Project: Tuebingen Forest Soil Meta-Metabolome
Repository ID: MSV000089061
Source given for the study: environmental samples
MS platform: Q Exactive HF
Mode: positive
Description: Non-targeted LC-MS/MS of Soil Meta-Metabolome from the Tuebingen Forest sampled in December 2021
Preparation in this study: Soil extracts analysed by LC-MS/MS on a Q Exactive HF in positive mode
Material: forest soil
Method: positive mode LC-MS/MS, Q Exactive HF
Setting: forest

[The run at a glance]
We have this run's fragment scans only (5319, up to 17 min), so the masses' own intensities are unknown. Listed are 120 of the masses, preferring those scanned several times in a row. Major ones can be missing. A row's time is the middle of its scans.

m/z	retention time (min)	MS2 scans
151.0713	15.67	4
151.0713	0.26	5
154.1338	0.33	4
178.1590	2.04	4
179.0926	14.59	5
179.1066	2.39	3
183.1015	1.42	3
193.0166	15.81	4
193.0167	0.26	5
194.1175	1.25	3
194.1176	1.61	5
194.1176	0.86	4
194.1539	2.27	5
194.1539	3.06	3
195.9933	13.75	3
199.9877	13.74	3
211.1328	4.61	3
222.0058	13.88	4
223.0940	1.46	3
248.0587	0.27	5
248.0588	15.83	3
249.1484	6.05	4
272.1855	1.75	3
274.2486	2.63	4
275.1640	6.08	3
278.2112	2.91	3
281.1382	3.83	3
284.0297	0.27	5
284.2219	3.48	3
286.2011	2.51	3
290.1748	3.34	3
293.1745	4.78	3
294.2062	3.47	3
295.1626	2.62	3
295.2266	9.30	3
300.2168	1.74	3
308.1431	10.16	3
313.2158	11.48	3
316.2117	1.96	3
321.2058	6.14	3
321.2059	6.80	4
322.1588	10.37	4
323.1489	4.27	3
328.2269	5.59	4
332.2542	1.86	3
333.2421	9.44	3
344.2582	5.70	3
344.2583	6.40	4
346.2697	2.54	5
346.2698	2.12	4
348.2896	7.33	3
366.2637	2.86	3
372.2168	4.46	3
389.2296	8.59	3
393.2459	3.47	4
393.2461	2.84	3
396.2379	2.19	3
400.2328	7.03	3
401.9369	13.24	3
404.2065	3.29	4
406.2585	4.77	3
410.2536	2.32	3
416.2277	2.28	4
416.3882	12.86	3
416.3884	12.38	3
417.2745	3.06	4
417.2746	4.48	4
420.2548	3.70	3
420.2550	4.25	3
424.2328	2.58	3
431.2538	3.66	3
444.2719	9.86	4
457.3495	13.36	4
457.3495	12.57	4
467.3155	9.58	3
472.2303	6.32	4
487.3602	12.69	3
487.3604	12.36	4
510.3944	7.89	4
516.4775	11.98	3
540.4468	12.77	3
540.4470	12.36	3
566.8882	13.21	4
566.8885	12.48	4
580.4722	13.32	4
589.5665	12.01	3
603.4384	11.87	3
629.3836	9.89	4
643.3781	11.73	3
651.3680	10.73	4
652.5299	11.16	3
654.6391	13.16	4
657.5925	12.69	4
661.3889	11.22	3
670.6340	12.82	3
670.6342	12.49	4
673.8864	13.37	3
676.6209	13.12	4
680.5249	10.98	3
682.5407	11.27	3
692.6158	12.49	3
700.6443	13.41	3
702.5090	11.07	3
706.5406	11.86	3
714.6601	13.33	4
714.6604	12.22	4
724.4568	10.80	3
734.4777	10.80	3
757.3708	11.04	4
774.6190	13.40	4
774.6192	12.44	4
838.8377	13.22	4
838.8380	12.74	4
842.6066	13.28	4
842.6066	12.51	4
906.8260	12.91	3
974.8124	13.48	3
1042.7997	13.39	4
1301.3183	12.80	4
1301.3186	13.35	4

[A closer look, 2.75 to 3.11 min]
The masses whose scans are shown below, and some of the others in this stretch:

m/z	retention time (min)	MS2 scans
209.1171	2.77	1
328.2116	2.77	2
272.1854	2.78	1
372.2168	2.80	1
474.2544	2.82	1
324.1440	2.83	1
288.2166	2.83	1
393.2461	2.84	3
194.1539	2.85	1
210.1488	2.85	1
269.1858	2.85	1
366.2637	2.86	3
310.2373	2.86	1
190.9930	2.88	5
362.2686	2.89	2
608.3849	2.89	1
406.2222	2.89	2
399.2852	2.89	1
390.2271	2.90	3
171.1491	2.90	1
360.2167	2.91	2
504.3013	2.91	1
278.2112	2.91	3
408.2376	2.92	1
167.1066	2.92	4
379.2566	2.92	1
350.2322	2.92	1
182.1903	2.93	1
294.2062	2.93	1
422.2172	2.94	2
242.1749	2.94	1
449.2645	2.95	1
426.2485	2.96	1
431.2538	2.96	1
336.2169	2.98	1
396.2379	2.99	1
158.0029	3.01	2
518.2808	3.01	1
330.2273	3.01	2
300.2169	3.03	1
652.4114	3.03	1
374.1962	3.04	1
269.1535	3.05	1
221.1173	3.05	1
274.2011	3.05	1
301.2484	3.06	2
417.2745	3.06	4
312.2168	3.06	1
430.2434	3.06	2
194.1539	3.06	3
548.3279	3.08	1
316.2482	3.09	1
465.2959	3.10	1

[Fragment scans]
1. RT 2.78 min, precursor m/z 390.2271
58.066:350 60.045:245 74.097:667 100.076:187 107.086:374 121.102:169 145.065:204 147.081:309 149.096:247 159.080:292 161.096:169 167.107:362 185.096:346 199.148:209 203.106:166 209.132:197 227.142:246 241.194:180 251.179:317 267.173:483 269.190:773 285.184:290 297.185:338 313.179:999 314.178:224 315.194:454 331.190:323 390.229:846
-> Composition C22H32NO5+; not identified further.
Assigned peaks: 58.066 = C3H8N+; 60.045 = C2H6NO+; 74.097 = C4H12N+; 100.076 = C5H10NO+; 107.086 = C8H11+; 145.065 = C10H9O+; 147.081 = C10H11O+; 159.080 = C11H11O+; 161.096 = C11H13O+; 167.107 = C10H15O2+; 185.096 = C13H13O+; 199.148 = C15H19+; 203.106 = C13H15O2+; 209.132 = C16H17+; 227.142 = C16H19O+; 251.179 = C19H23+; 269.190 = C19H25O+; 297.185 = C20H25O2+; 331.190 = C20H27O4+; 390.229 = C22H32NO5+ precursor

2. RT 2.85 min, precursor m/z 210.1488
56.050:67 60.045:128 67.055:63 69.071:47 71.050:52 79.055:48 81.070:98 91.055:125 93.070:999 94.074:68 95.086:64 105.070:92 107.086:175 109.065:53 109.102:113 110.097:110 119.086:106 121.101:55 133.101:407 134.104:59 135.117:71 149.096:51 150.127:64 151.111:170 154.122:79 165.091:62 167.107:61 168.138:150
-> Composition C12H20NO2+; not identified further.
Assigned peaks: 56.050 = C3H6N+; 60.045 = C2H6NO+; 67.055 = C5H7+; 69.071 = C5H9+; 71.050 = C4H7O+; 79.055 = C6H7+; 81.070 = C6H9+; 91.055 = C7H7+; 93.070 = C7H9+; 95.086 = C7H11+; 105.070 = C8H9+; 107.086 = C8H11+; 109.065 = C7H9O+; 109.102 = C8H13+; 110.097 = C7H12N+; 119.086 = C9H11+; 150.127 = C10H16N+; 151.111 = C10H15O+; 154.122 = C9H16NO+; 165.091 = C10H13O2+; 167.107 = C10H15O2+; 168.138 = C10H18NO+

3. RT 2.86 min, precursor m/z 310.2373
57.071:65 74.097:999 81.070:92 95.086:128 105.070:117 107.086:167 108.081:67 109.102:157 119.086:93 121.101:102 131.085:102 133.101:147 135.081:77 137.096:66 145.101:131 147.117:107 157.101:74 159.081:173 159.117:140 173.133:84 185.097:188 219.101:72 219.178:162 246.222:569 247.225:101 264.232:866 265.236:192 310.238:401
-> Composition C18H32NO3+; not identified further.
Assigned peaks: 57.071 = C4H9+; 74.097 = C4H12N+; 81.070 = C6H9+; 95.086 = C7H11+; 105.070 = C8H9+; 107.086 = C8H11+; 108.081 = C7H10N+; 109.102 = C8H13+; 119.086 = C9H11+; 135.081 = C9H11O+; 137.096 = C9H13O+; 157.101 = C12H13+; 159.081 = C11H11O+; 246.222 = C17H28N+; 264.232 = C17H30NO+; 310.238 = C18H32NO3+ precursor

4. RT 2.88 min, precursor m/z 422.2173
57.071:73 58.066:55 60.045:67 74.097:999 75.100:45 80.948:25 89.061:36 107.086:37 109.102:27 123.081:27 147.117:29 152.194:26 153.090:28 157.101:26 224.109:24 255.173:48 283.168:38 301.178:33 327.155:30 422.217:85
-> Tentative composition C22H32NO7+.
Assigned peaks: 57.071 = C4H9+; 58.066 = C3H8N+; 60.045 = C2H6NO+; 74.097 = C4H12N+; 422.217 = C22H32NO7+ precursor

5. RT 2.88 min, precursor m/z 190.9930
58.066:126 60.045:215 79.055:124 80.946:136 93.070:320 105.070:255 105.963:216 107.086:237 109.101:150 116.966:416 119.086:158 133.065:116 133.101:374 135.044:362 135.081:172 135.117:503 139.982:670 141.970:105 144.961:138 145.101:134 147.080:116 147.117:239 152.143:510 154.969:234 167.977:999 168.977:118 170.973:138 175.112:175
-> Likely inorganic or metal-containing ion. This scan alone may not settle the call.

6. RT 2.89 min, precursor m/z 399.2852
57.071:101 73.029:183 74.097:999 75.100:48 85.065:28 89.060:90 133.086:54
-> Tentative composition C21H39N2O5+. This ion alone may not settle the call.
Assigned peaks: 57.071 = C4H9+; 73.029 = C3H5O2+; 74.097 = C4H12N+

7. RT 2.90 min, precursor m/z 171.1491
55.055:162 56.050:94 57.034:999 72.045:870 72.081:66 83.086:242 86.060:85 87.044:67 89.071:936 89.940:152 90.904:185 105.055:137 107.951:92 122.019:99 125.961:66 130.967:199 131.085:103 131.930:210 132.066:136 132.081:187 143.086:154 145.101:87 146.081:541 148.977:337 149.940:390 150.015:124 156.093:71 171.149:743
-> Likely formula C9H18N2O ([M+H]+, ion C9H19N2O+).
Assigned peaks: 55.055 = C4H7+; 56.050 = C3H6N+; 57.034 = C3H5O+; 72.045 = C3H6NO+; 72.081 = C4H10N+; 83.086 = C6H11+; 86.060 = C4H8NO+; 89.071 = C3H9N2O+; 171.149 = C9H19N2O+ precursor

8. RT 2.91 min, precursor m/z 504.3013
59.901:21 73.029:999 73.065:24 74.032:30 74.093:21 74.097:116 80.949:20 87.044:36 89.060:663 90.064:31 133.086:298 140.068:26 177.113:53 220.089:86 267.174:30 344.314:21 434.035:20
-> Likely formula C21H42O12 ([M+NH4]+, ion C21H46NO12+). Likely class: Carboxylic acids and derivatives.
Assigned peaks: 73.029 = C3H5O2+; 89.060 = C4H9O2+; 177.113 = C8H17O4+

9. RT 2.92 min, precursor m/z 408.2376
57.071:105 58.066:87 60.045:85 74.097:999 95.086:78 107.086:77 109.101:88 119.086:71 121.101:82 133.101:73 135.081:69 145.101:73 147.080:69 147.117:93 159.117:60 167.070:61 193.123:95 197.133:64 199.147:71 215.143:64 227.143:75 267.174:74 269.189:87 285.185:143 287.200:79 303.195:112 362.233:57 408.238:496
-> Likely formula C22H33NO6 ([M+H]+, ion C22H34NO6+).
Assigned peaks: 57.071 = C4H9+; 58.066 = C3H8N+; 60.045 = C2H6NO+; 74.097 = C4H12N+; 95.086 = C7H11+; 107.086 = C8H11+; 109.101 = C8H13+; 119.086 = C9H11+; 135.081 = C9H11O+; 147.080 = C10H11O+; 167.070 = C9H11O3+; 193.123 = C12H17O2+; 197.133 = C15H17+; 215.143 = C15H19O+; 227.143 = C16H19O+; 267.174 = C19H23O+; 285.185 = C19H25O2+; 362.233 = C21H32NO4+; 408.238 = C22H34NO6+ precursor

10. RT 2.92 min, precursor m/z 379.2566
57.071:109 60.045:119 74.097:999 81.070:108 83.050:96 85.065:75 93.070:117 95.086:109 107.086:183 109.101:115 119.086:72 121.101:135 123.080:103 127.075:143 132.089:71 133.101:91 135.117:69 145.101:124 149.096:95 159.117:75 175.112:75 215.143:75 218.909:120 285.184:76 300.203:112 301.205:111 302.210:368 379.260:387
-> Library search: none. No confident formula. Small ions: 127.075 C7H11O2+, 123.080 C8H11O+, 119.086 C9H11+, 109.101 C8H13+, 107.086 C8H11+, 95.086 C7H11+, 93.070 C7H9+, 85.065 C5H9O+, 83.050 C5H7O+, 81.070 C6H9+, 74.097 C4H12N+.

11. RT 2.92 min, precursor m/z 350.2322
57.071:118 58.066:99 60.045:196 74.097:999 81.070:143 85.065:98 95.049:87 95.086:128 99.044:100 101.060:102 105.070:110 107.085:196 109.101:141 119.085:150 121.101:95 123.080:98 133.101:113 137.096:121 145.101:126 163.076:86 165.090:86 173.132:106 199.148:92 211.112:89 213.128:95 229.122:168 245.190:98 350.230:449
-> Composition C20H32NO4+; not identified further.
Assigned peaks: 57.071 = C4H9+; 81.070 = C6H9+; 85.065 = C5H9O+; 95.049 = C6H7O+; 95.086 = C7H11+; 99.044 = C5H7O2+; 101.060 = C5H9O2+; 105.070 = C8H9+; 107.085 = C8H11+; 109.101 = C8H13+; 119.085 = C9H11+; 123.080 = C8H11O+; 137.096 = C9H13O+; 163.076 = C10H11O2+; 165.090 = C10H13O2+; 199.148 = C15H19+; 245.190 = C17H25O+; 350.230 = C20H32NO4+ precursor

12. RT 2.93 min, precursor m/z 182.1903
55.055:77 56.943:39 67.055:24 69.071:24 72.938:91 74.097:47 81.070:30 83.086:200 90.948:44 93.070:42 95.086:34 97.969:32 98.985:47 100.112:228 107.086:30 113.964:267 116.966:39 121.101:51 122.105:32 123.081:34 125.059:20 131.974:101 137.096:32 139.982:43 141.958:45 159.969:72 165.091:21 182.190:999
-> Composition C12H24N+; not identified further.

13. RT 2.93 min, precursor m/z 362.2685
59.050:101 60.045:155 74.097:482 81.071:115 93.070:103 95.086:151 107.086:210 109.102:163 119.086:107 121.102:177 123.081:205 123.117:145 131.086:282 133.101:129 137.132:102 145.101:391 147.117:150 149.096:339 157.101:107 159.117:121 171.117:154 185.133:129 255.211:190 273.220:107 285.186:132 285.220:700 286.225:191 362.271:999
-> Composition C22H36NO3+; not identified further.
Assigned peaks: 59.050 = C3H7O+; 60.045 = C2H6NO+; 74.097 = C4H12N+; 81.071 = C6H9+; 93.070 = C7H9+; 95.086 = C7H11+; 107.086 = C8H11+; 109.102 = C8H13+; 119.086 = C9H11+; 123.081 = C8H11O+; 137.132 = C10H17+; 157.101 = C12H13+; 171.117 = C13H15+; 185.133 = C14H17+; 255.211 = C19H27+; 285.186 = C19H25O2+; 362.271 = C22H36NO3+ precursor

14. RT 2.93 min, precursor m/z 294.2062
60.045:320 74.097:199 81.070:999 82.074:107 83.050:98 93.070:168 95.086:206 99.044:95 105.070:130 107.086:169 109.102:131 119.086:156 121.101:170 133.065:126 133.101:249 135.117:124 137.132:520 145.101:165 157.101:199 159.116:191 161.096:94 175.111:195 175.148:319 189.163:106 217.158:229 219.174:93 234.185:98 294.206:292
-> Composition C17H28NO3+; not identified further.
Assigned peaks: 81.070 = C6H9+; 83.050 = C5H7O+; 93.070 = C7H9+; 95.086 = C7H11+; 99.044 = C5H7O2+; 105.070 = C8H9+; 107.086 = C8H11+; 109.102 = C8H13+; 119.086 = C9H11+; 133.065 = C9H9O+; 137.132 = C10H17+; 157.101 = C12H13+; 161.096 = C11H13O+; 175.111 = C12H15O+; 175.148 = C13H19+; 189.163 = C14H21+; 217.158 = C15H21O+; 219.174 = C15H23O+; 234.185 = C15H24NO+; 294.206 = C17H28NO3+ precursor

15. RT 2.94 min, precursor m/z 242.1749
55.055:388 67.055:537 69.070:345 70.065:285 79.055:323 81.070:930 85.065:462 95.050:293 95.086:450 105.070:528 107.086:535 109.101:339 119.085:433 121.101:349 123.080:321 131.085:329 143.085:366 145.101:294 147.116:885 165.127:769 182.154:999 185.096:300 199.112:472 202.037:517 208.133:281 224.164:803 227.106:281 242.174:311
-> Composition C13H24NO3+; not identified further.
Assigned peaks: 55.055 = C4H7+; 67.055 = C5H7+; 69.070 = C5H9+; 70.065 = C4H8N+; 79.055 = C6H7+; 81.070 = C6H9+; 85.065 = C5H9O+; 95.050 = C6H7O+; 95.086 = C7H11+; 105.070 = C8H9+; 107.086 = C8H11+; 109.101 = C8H13+; 119.085 = C9H11+; 123.080 = C8H11O+; 143.085 = C11H11+; 165.127 = C11H17O+; 182.154 = C11H20NO+; 208.133 = C12H18NO2+; 224.164 = C13H22NO2+; 242.174 = C13H24NO3+ precursor

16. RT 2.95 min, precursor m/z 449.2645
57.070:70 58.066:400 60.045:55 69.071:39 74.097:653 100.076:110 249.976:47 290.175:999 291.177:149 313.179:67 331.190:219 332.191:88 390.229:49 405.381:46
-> Composition C24H37N2O6+; not identified further. This ion alone may not settle the call.
Assigned peaks: 57.070 = C4H9+; 58.066 = C3H8N+; 60.045 = C2H6NO+; 74.097 = C4H12N+; 100.076 = C5H10NO+; 290.175 = C17H24NO3+; 331.190 = C20H27O4+; 390.229 = C22H32NO5+

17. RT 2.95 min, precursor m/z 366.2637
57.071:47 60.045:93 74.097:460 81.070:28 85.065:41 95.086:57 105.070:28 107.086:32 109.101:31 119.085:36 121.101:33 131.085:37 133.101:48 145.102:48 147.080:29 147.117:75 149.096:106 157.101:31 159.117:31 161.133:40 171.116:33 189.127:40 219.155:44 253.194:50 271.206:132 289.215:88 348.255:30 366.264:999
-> Composition C21H36NO4+; not identified further.
Assigned peaks: 57.071 = C4H9+; 81.070 = C6H9+; 85.065 = C5H9O+; 95.086 = C7H11+; 105.070 = C8H9+; 107.086 = C8H11+; 109.101 = C8H13+; 119.085 = C9H11+; 147.080 = C10H11O+; 157.101 = C12H13+; 161.133 = C12H17+; 171.116 = C13H15+; 189.127 = C13H17O+; 271.206 = C19H27O+; 348.255 = C21H34NO3+; 366.264 = C21H36NO4+ precursor

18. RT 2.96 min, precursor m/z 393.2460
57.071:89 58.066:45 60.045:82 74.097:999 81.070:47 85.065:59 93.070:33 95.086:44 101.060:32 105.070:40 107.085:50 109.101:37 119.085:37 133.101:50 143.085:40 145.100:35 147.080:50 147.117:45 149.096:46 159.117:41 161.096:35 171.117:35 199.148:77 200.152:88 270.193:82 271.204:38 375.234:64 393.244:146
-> Tentative composition C22H34NO5+. The selected precursor is its M+1 isotope peak.

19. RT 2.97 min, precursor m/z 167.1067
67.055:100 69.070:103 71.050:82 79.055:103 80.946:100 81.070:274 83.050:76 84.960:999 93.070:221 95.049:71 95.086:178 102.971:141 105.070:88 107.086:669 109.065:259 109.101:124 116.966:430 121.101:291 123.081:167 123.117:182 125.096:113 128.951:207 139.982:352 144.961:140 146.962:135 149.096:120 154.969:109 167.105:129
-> Likely formula C10H14O2 ([M+H]+, ion C10H15O2+).
Assigned peaks: 67.055 = C5H7+; 69.070 = C5H9+; 71.050 = C4H7O+; 79.055 = C6H7+; 81.070 = C6H9+; 83.050 = C5H7O+; 93.070 = C7H9+; 95.049 = C6H7O+; 95.086 = C7H11+; 105.070 = C8H9+; 107.086 = C8H11+; 109.065 = C7H9O+; 109.101 = C8H13+; 123.081 = C8H11O+; 125.096 = C8H13O+; 167.105 = C10H15O2+ precursor

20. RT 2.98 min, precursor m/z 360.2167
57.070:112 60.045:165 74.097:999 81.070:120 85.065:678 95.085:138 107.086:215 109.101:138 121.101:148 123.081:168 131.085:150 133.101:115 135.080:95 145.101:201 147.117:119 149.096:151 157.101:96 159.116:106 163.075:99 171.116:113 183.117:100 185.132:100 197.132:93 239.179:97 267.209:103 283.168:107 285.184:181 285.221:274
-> Composition C21H30NO4+; not identified further.
Assigned peaks: 57.070 = C4H9+; 60.045 = C2H6NO+; 74.097 = C4H12N+; 81.070 = C6H9+; 85.065 = C5H9O+; 95.085 = C7H11+; 107.086 = C8H11+; 109.101 = C8H13+; 123.081 = C8H11O+; 135.080 = C9H11O+; 157.101 = C12H13+; 163.075 = C10H11O2+; 171.116 = C13H15+; 183.117 = C14H15+; 185.132 = C14H17+; 197.132 = C15H17+

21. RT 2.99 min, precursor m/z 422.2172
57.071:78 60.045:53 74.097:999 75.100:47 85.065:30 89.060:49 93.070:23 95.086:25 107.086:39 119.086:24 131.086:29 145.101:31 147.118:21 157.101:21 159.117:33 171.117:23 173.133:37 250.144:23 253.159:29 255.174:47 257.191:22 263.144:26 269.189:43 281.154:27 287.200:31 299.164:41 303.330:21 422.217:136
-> Tentative composition C22H32NO7+.
Assigned peaks: 57.071 = C4H9+; 60.045 = C2H6NO+; 74.097 = C4H12N+; 89.060 = C4H9O2+; 255.174 = C18H23O+; 299.164 = C19H23O3+; 422.217 = C22H32NO7+ precursor

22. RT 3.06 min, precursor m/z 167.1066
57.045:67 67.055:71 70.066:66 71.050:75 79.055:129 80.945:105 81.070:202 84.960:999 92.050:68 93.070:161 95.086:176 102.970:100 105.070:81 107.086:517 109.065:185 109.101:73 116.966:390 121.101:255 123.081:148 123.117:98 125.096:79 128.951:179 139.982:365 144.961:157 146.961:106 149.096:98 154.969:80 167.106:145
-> Likely formula C10H14O2 ([M+H]+, ion C10H15O2+). Much of the strong signal is not assigned to this ion.

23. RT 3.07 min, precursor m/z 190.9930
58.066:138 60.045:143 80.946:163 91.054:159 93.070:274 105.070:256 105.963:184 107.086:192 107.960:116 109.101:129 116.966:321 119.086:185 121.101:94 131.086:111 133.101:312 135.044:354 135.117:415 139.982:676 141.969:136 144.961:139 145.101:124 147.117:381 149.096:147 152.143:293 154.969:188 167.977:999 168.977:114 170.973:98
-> Likely inorganic or metal-containing ion. This scan alone may not settle the call.

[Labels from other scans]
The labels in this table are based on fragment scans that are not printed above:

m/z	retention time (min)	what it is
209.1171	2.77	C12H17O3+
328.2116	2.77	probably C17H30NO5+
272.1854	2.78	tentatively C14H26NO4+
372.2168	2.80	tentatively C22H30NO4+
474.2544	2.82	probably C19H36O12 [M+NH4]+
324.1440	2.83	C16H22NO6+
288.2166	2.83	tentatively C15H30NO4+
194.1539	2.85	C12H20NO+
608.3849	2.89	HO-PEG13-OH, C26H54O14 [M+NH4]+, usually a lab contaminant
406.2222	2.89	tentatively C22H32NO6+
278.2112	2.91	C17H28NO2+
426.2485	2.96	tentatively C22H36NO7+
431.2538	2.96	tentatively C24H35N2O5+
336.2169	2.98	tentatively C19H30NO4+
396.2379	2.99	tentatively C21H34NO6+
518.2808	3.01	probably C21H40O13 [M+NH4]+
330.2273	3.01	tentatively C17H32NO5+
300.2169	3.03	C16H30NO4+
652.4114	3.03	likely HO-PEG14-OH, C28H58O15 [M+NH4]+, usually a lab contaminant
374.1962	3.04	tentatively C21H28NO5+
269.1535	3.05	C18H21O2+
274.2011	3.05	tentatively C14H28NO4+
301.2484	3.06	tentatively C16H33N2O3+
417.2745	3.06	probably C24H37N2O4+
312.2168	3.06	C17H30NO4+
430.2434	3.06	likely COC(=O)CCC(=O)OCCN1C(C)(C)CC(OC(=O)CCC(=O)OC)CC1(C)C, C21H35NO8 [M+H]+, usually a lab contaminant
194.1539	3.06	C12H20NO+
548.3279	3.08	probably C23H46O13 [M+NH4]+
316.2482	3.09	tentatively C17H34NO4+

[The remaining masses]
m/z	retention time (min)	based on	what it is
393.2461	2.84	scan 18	perhaps an isotope peak of C22H34NO5+
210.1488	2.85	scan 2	C12H20NO2+
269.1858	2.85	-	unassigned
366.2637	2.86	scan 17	C21H36NO4+
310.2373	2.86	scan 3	C18H32NO3+
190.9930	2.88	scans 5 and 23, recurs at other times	probably an inorganic or metal-containing ion (perhaps background, or a peak's tail)
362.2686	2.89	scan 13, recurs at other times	C22H36NO3+ (perhaps background, or a peak's tail)
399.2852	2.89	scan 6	tentatively C21H39N2O5+
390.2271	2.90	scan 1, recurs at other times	C22H32NO5+ (perhaps background, or a peak's tail)
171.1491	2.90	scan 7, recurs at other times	probably C9H18N2O [M+H]+ (perhaps background, or a peak's tail)
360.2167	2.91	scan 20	C21H30NO4+
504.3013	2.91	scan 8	probably C21H42O12 [M+NH4]+
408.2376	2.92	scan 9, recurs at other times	probably C22H33NO6 [M+H]+ (perhaps background, or a peak's tail)
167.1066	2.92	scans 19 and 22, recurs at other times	probably C10H14O2 [M+H]+ (perhaps background, or a peak's tail)
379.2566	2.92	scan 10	unassigned
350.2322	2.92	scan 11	C20H32NO4+
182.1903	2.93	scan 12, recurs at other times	probably C12H24N+ (perhaps background, or a peak's tail)
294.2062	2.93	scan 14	C17H28NO3+
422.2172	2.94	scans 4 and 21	tentatively C22H32NO7+
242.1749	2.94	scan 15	C13H24NO3+
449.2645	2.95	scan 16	probably C24H37N2O6+
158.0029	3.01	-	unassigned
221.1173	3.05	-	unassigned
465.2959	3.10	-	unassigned